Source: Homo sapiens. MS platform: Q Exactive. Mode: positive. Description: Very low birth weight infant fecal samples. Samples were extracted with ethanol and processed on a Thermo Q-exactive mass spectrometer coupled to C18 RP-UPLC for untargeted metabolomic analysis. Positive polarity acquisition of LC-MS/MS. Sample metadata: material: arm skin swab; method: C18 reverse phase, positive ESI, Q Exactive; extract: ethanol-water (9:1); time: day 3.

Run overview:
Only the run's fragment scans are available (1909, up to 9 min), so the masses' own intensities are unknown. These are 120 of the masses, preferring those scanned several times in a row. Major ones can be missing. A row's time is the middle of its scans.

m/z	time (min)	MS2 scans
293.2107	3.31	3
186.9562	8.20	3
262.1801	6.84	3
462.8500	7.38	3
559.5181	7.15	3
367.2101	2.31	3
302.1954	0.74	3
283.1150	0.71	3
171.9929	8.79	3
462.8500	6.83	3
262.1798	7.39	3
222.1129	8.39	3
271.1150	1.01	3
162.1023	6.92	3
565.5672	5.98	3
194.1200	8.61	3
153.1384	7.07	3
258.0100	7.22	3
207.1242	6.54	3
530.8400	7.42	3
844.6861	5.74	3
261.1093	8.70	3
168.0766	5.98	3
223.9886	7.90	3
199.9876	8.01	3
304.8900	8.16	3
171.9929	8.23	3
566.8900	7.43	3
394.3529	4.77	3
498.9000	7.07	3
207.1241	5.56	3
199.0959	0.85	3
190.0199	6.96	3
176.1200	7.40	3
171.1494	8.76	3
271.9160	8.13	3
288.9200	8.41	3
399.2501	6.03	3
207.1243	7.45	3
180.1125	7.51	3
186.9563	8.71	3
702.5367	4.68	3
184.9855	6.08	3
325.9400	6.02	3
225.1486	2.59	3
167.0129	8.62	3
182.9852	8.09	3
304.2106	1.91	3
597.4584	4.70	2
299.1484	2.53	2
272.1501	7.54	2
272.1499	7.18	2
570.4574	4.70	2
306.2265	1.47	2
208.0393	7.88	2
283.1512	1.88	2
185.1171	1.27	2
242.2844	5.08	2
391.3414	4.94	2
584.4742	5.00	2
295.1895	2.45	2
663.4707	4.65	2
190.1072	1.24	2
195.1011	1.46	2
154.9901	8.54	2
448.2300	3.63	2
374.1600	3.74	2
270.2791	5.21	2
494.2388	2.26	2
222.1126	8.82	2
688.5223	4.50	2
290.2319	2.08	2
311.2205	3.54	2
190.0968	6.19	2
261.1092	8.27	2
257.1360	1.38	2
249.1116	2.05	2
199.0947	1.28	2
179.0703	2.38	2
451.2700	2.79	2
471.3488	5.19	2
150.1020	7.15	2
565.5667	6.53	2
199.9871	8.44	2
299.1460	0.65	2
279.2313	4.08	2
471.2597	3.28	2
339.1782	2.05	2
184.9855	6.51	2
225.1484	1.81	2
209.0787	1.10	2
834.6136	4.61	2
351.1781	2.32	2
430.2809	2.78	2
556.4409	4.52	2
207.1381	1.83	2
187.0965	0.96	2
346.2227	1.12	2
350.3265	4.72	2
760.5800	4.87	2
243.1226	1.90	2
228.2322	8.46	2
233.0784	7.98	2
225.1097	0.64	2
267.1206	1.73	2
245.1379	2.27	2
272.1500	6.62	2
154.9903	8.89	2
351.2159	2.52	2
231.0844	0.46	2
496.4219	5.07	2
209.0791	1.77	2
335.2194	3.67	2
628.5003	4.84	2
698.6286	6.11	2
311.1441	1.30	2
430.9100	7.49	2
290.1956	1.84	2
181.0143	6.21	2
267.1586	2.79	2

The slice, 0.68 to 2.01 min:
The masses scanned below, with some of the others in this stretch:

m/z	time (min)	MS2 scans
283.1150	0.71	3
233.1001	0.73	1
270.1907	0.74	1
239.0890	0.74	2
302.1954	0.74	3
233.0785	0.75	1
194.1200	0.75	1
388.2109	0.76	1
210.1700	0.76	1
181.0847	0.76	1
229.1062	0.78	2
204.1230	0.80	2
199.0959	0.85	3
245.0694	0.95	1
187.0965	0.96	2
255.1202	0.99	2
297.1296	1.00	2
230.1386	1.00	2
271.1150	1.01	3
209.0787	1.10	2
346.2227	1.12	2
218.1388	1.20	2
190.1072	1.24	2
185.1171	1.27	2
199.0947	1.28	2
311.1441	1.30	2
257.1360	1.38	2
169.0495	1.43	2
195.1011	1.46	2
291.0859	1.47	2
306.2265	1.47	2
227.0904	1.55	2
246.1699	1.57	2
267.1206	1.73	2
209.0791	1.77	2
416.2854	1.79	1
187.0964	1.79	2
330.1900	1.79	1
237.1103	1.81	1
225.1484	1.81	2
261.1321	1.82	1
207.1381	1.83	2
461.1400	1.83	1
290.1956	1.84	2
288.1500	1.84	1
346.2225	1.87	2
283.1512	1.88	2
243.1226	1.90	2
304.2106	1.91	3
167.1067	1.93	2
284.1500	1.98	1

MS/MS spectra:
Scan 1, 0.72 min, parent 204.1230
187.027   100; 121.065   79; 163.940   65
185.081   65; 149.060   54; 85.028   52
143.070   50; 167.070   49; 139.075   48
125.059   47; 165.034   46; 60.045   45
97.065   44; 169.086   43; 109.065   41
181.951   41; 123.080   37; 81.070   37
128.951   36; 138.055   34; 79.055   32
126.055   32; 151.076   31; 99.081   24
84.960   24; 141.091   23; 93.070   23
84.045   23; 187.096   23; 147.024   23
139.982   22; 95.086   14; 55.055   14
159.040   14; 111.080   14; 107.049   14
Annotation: Ion formula C9H18NO4+; adduct and structure open. (p = 0.94).
Fragment ions:
- 187.096 = C9H15O4+
- 169.086 = C9H13O3+
- 151.076 = C9H11O2+
- 143.070 = C7H11O3+
- 141.091 = C8H13O2+
- 139.075 = C8H11O2+
- 125.059 = C7H9O2+
- 123.080 = C8H11O+
- 121.065 = C8H9O+
- 111.080 = C7H11O+
- 109.065 = C7H9O+
- 107.049 = C7H7O+
- 99.081 = C6H11O+
- 97.065 = C6H9O+
- 95.086 = C7H11+
- 93.070 = C7H9+
- 85.028 = C4H5O2+
- 81.070 = C6H9+
- 79.055 = C6H7+
- 55.055 = C4H7+

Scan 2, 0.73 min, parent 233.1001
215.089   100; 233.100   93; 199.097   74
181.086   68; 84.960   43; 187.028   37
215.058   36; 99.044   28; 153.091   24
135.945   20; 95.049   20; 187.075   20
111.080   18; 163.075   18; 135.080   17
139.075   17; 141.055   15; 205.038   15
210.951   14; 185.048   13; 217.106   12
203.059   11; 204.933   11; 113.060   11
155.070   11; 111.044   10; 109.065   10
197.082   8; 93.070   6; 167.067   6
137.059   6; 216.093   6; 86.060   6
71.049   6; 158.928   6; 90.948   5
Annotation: Ion formula C8H18NaO6+; adduct and structure open. This scan alone may not settle the call. Much of the strong signal is not assigned to this ion.

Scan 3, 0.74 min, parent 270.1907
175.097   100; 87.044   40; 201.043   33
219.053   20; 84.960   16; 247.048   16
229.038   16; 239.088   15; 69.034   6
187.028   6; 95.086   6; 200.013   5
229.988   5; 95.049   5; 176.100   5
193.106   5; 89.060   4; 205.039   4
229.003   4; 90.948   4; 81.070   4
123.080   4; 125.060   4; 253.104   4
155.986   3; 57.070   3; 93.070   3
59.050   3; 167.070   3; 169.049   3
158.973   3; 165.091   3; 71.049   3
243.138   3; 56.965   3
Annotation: Best ion formula, uncertain: C11H28NO6+. (p = 0.51).
Fragment ions:
- 193.106 = C8H17O5+
- 175.097 = C8H15O4+
- 95.086 = C7H11+
- 95.049 = C6H7O+
- 89.060 = C4H9O2+
- 87.044 = C4H7O2+
- 69.034 = C4H5O+

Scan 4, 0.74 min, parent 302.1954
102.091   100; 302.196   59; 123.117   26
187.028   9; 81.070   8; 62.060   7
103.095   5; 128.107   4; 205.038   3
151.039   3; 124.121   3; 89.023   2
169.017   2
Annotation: [M+H]+ of C15H27NO5; best candidate, uncertain: CC1(C)CC(OC(=O)CCC(=O)O)CC(C)(C)N1CCO. (p = 0.65).
Ranked candidates for C15H27NO5 [M+H]+:
- 0.65 CC1(C)CC(OC(=O)CCC(=O)O)CC(C)(C)N1CCO
- 0.05 CC1(C)CC(O)CC(C)(C)N1CCOC(=O)CCC(=O)O
- 0.04 CCON1C(C)(C)CC(OC(=O)CCC(=O)O)CC1(C)C
- 0.03 CC(O)N1C(C)(C)CC(OC(=O)CCC(=O)O)CC1(C)C
- 0.23 other
Fragment ions:
- 302.196 = precursor
- 128.107 = C7H14NO+
- 123.117 = C9H15+
- 102.091 = C5H12NO+
- 81.070 = C6H9+
- 62.060 = C2H8NO+

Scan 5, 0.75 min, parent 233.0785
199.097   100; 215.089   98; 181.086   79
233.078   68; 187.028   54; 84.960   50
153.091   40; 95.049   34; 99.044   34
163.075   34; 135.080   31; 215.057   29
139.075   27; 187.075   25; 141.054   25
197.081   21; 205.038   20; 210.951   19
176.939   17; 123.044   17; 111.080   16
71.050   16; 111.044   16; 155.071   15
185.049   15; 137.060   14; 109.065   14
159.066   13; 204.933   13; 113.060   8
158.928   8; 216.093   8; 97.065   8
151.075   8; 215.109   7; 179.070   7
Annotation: Best ion formula, uncertain: C11H14NaO4+. Another ion of the same compound would help confirm this. (p = 0.89).
Fragment ions:
- 233.078 = precursor
- 197.081 = C10H13O4+
- 181.086 = C10H13O3+
- 179.070 = C10H11O3+
- 163.075 = C10H11O2+
- 159.066 = C7H11O4+
- 155.071 = C8H11O3+
- 153.091 = C9H13O2+
- 151.075 = C9H11O2+
- 141.054 = C7H9O3+
- 139.075 = C8H11O2+
- 137.060 = C8H9O2+
- 135.080 = C9H11O+
- 123.044 = C7H7O2+
- 113.060 = C6H9O2+
- 111.080 = C7H11O+
- 111.044 = C6H7O2+
- 109.065 = C7H9O+
- 99.044 = C5H7O2+
- 97.065 = C6H9O+
- 95.049 = C6H7O+
- 71.050 = C4H7O+

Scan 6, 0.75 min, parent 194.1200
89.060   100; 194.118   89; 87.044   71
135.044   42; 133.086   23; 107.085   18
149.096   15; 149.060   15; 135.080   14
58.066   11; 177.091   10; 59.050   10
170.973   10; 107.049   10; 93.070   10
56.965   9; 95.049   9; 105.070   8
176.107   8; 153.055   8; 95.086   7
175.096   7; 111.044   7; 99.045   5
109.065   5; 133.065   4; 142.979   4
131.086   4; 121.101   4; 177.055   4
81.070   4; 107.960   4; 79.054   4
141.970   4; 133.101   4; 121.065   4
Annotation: Ion C11H16NO2+, likely [M+H]+ of C11H15NO2; structure open. (p = 0.85).
Fragment ions:
- 194.118 = precursor
- 177.091 = C11H13O2+
- 176.107 = C11H14NO+
- 149.096 = C10H13O+
- 149.060 = C9H9O2+
- 135.080 = C9H11O+
- 135.044 = C8H7O2+
- 133.065 = C9H9O+
- 131.086 = C10H11+
- 121.101 = C9H13+
- 111.044 = C6H7O2+
- 109.065 = C7H9O+
- 107.085 = C8H11+
- 107.049 = C7H7O+
- 105.070 = C8H9+
- 99.045 = C5H7O2+
- 95.086 = C7H11+
- 95.049 = C6H7O+
- 93.070 = C7H9+
- 87.044 = C4H7O2+
- 81.070 = C6H9+
- 59.050 = C3H7O+
- 58.066 = C3H8N+

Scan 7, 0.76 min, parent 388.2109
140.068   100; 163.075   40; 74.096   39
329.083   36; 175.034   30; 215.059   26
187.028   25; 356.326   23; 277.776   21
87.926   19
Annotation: Best ion formula, uncertain: C22H30NO5+. This scan alone may not settle the call. Much of the strong signal is not assigned to this ion.

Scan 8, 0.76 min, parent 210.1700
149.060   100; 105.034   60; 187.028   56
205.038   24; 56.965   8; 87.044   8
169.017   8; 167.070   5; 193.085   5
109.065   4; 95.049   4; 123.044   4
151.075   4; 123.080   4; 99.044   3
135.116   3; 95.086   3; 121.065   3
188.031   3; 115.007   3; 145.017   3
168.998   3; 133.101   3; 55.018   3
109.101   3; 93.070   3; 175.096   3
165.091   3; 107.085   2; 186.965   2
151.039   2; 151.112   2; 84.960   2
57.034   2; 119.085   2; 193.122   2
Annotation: Best ion formula, uncertain: C9H24NO4+. This spectrum alone may not be enough to confirm it. Much of the strong signal is not assigned to this ion.

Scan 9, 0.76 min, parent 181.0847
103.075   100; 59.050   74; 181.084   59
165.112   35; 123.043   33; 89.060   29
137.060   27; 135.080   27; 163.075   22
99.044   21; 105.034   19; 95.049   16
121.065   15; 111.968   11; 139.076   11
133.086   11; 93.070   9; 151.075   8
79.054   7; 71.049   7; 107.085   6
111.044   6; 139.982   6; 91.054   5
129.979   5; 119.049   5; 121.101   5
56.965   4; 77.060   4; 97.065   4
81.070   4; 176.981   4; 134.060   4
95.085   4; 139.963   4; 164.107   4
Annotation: Losses from the precursor: C2H4O2 to 121.065. Small ions: 139.076 C8H11O2+, 135.080 C9H11O+, 133.086 C6H13O3+, 121.065 C8H9O+, 111.044 C6H7O2+, 107.085 C8H11+, 103.075 C5H11O2+, 99.044 C5H7O2+, 95.049 C6H7O+, 93.070 C7H9+, 91.054 C7H7+, 89.060 C4H9O2+, 79.054 C6H7+, 71.049 C4H7O+, 59.050 C3H7O+. No confident formula. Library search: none.

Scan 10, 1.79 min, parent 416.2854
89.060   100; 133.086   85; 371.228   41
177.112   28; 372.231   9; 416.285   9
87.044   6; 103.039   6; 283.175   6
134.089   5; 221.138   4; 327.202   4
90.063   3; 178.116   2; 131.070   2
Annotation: Ion C18H42NO9+, likely [M+NH4]+ of C18H38O9; structure open. (p = 0.84). Class: Organooxygen compounds.
Ranked candidates for C18H38O9 [M+NH4]+:
- 0.41 3,6,9,12,15,18,21,24-octaoxahexacosan-1-ol, CCOCCOCCOCCOCCOCCOCCOCCOCCO
- 0.59 other
Fragment ions:
- 416.285 = precursor
- 371.228 = C16H35O9+
- 283.175 = C12H27O7+
- 221.138 = C10H21O5+
- 177.112 = C8H17O4+
- 133.086 = C6H13O3+
- 103.039 = C4H7O3+
- 89.060 = C4H9O2+
- 87.044 = C4H7O2+

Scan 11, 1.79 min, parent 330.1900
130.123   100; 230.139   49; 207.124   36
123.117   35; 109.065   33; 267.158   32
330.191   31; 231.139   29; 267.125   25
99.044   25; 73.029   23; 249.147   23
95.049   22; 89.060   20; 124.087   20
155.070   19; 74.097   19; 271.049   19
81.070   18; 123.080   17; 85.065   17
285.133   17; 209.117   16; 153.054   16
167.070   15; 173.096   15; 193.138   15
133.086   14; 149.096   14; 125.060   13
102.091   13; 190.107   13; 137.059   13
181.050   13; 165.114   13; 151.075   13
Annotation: Best ion formula, uncertain: C16H28NO6+. This scan alone may not settle the call. (p = 0.88).
Fragment ions:
- 330.191 = precursor
- 285.133 = C14H21O6+
- 230.139 = C11H20NO4+
- 209.117 = C12H17O3+
- 190.107 = C8H16NO4+
- 181.050 = C9H9O4+
- 173.096 = C12H13O+
- 167.070 = C9H11O3+
- 165.114 = C10H15NO+•
- 155.070 = C8H11O3+
- 153.054 = C8H9O3+
- 151.075 = C9H11O2+
- 149.096 = C10H13O+
- 137.059 = C8H9O2+
- 133.086 = C6H13O3+
- 125.060 = C7H9O2+
- 123.117 = C9H15+
- 123.080 = C8H11O+
- 109.065 = C7H9O+
- 99.044 = C5H7O2+
- 95.049 = C6H7O+
- 89.060 = C4H9O2+
- 85.065 = C5H9O+
- 81.070 = C6H9+
- 73.029 = C3H5O2+

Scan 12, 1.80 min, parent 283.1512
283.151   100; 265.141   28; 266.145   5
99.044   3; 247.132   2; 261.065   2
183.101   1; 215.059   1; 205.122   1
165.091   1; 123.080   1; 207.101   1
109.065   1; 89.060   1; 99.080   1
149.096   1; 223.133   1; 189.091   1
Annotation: Ion C13H24NaO5+, likely [M+Na]+ of C13H24O5; structure open. (p = 0.79).
Fragment ions:
- 283.151 = precursor
- 265.141 = C13H22NaO4+
- 205.122 = C13H17O2+
- 183.101 = C10H15O3+
- 99.044 = C5H7O2+

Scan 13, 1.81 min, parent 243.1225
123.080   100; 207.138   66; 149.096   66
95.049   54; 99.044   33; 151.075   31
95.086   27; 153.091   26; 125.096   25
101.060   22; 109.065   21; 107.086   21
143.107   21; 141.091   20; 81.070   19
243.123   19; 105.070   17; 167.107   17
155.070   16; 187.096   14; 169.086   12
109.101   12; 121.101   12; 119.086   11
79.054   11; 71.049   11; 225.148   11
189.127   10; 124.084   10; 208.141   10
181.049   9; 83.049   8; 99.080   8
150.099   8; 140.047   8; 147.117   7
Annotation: Ion C12H19O5+, likely [M+H]+ of C12H18O5; structure open. (p = 0.87).
Fragment ions:
- 243.123 = precursor
- 187.096 = C9H15O4+
- 181.049 = C9H9O4+
- 169.086 = C9H13O3+
- 167.107 = C10H15O2+
- 155.070 = C8H11O3+
- 153.091 = C9H13O2+
- 151.075 = C9H11O2+
- 149.096 = C10H13O+
- 147.117 = C11H15+
- 143.107 = C8H15O2+
- 141.091 = C8H13O2+
- 125.096 = C8H13O+
- 123.080 = C8H11O+
- 121.101 = C9H13+
- 119.086 = C9H11+
- 109.101 = C8H13+
- 109.065 = C7H9O+
- 107.086 = C8H11+
- 105.070 = C8H9+
- 101.060 = C5H9O2+
- 99.080 = C6H11O+
- 99.044 = C5H7O2+
- 95.086 = C7H11+
- 95.049 = C6H7O+
- 83.049 = C5H7O+
- 81.070 = C6H9+
- 79.054 = C6H7+
- 71.049 = C4H7O+

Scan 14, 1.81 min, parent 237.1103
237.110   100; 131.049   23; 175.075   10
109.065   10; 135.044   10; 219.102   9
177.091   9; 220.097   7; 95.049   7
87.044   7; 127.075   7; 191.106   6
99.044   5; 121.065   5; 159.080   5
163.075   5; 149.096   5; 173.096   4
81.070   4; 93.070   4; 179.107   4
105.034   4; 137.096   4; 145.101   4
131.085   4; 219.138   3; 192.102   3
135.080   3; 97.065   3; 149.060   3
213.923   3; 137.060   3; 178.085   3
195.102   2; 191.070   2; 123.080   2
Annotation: Ion C11H18NaO4+, likely [M+Na]+ of C11H18O4; structure open. Another ion of the same compound would help confirm this. (p = 0.84).
Fragment ions:
- 237.110 = precursor
- 195.102 = C11H15O3+
- 179.107 = C11H15O2+
- 177.091 = C11H13O2+
- 163.075 = C10H11O2+
- 159.080 = C11H11O+
- 149.096 = C10H13O+
- 149.060 = C9H9O2+
- 145.101 = C11H13+
- 137.096 = C9H13O+
- 137.060 = C8H9O2+
- 135.080 = C9H11O+
- 135.044 = C8H7O2+
- 131.085 = C10H11+
- 131.049 = C9H7O+
- 127.075 = C7H11O2+
- 123.080 = C8H11O+
- 121.065 = C8H9O+
- 109.065 = C7H9O+
- 105.034 = C7H5O+
- 99.044 = C5H7O2+
- 97.065 = C6H9O+
- 95.049 = C6H7O+
- 93.070 = C7H9+
- 87.044 = C4H7O2+
- 81.070 = C6H9+

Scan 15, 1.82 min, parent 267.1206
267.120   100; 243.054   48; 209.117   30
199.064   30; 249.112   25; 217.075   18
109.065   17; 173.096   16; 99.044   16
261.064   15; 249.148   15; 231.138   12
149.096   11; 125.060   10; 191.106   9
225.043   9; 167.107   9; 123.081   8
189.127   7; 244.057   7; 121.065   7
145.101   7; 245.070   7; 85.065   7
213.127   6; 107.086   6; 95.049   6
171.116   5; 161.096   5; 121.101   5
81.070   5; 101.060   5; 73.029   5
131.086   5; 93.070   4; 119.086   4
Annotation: Best ion formula, uncertain: C12H20NaO5+. This scan alone may not settle the call.

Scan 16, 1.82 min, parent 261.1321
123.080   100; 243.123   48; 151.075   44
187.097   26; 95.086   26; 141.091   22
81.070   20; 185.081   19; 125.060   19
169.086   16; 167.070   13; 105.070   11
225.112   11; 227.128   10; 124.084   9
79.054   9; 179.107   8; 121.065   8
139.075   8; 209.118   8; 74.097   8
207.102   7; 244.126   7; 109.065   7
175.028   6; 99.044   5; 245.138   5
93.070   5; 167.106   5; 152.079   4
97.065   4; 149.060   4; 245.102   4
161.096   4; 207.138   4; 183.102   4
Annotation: Ion C12H21O6+, likely [M+H]+ of C12H20O6; structure open. (p = 0.81).
Fragment ions:
- 243.123 = C12H19O5+
- 225.112 = C12H17O4+
- 207.102 = C12H15O3+
- 187.097 = C9H15O4+
- 185.081 = C9H13O4+
- 179.107 = C11H15O2+
- 169.086 = C9H13O3+
- 167.106 = C10H15O2+
- 167.070 = C9H11O3+
- 151.075 = C9H11O2+
- 149.060 = C9H9O2+
- 141.091 = C8H13O2+
- 139.075 = C8H11O2+
- 125.060 = C7H9O2+
- 123.080 = C8H11O+
- 121.065 = C8H9O+
- 109.065 = C7H9O+
- 105.070 = C8H9+
- 99.044 = C5H7O2+
- 97.065 = C6H9O+
- 95.086 = C7H11+
- 93.070 = C7H9+
- 81.070 = C6H9+
- 79.054 = C6H7+

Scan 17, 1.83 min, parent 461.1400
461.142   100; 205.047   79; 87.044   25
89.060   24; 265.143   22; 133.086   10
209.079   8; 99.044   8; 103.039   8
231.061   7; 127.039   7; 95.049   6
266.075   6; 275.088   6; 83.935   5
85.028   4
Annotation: Small ions: 133.086 C6H13O3+, 127.039 C6H7O3+, 103.039 C4H7O3+, 99.044 C5H7O2+, 95.049 C6H7O+, 89.060 C4H9O2+, 87.044 C4H7O2+, 85.028 C4H5O2+. Formula candidates: C21H26NaO10+ 0.10; C21H24F3O8+ 0.08. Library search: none.

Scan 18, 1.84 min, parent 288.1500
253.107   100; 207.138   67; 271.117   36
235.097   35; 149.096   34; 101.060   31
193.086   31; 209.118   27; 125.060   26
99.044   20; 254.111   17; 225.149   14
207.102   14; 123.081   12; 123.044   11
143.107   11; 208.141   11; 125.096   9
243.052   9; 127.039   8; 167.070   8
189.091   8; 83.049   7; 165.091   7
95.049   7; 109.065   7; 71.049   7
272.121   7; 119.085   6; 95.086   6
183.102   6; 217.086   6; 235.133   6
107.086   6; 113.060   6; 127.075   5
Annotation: Small ions: 119.085 C9H11+, 107.086 C8H11+, 95.086 C7H11+, 83.049 C5H7O+, 71.049 C4H7O+. No confident formula. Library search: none.

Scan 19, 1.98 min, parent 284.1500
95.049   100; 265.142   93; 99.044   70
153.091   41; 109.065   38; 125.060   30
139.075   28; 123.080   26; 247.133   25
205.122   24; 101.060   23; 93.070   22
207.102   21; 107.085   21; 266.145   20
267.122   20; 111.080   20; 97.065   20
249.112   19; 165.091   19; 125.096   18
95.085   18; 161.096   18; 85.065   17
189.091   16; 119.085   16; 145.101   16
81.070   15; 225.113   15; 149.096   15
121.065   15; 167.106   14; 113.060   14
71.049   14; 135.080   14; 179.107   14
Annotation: Losses from the precursor: H2O + NH3 to 249.112, C8H13NO5 to 81.070. Small ions: 149.096 C10H13O+, 145.101 C11H13+, 125.096 C8H13O+, 125.060 C7H9O2+, 123.080 C8H11O+, 121.065 C8H9O+, 119.085 C9H11+, 113.060 C6H9O2+, 111.080 C7H11O+, 109.065 C7H9O+, 107.085 C8H11+, 101.060 C5H9O2+, 99.044 C5H7O2+, 97.065 C6H9O+, 95.085 C7H11+, 95.049 C6H7O+, 93.070 C7H9+, 85.065 C5H9O+, 81.070 C6H9+, 71.049 C4H7O+. No confident formula. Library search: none.

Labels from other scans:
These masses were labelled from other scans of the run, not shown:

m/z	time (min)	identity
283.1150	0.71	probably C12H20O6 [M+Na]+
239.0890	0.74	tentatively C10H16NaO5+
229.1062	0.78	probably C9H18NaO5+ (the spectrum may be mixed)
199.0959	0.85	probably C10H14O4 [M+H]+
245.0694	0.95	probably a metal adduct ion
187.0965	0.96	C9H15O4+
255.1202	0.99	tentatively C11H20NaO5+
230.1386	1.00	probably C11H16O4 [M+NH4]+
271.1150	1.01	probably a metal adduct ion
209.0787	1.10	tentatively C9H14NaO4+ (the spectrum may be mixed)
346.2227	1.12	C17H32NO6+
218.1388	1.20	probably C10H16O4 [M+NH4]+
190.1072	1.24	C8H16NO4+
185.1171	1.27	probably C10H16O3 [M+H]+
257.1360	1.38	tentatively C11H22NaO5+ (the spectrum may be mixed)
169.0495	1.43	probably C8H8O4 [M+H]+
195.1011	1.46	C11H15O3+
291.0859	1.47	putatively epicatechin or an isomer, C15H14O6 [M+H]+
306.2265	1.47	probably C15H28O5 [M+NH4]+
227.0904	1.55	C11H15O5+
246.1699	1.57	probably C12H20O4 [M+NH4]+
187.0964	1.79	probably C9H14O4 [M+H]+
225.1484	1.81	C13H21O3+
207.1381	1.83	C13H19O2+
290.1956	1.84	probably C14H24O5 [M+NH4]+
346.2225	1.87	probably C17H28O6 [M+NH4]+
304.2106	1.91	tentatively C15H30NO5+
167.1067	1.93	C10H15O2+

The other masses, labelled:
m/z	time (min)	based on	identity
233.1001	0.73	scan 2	probably C8H18NaO6+ (the spectrum may be mixed)
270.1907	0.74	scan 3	tentatively C11H28NO6+
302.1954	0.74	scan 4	tentatively CC1(C)CC(OC(=O)CCC(=O)O)CC(C)(C)N1CCO, C15H27NO5 [M+H]+, usually a lab contaminant
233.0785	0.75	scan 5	tentatively C11H14NaO4+
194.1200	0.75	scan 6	probably C11H15NO2 [M+H]+
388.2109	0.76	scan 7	tentatively C22H30NO5+ (the spectrum may be mixed)
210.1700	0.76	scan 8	tentatively C9H24NO4+ (the spectrum may be mixed)
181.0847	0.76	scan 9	not assigned
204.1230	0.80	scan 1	C9H18NO4+
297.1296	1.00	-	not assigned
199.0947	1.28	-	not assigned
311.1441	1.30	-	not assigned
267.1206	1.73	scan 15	tentatively C12H20NaO5+
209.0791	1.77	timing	probably [M+Na]+ of the molecule that gives 187.0964 (C9H14O4)
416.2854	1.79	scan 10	probably C18H38O9 [M+NH4]+, in a PEG-type series, so probably a contaminant
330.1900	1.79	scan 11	tentatively C16H28NO6+
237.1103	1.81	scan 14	probably C11H18O4 [M+Na]+
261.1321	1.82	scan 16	probably C12H20O6 [M+H]+
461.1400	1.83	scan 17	not assigned
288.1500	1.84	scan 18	not assigned
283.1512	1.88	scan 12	probably C13H24O5 [M+Na]+
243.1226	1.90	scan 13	probably C12H18O5 [M+H]+
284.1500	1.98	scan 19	not assigned

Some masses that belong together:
- At 1.79 min, 2 masses probably come from one molecule, C9H14O4: 187.0964 [M+H]+ and 209.0791 [M+Na]+.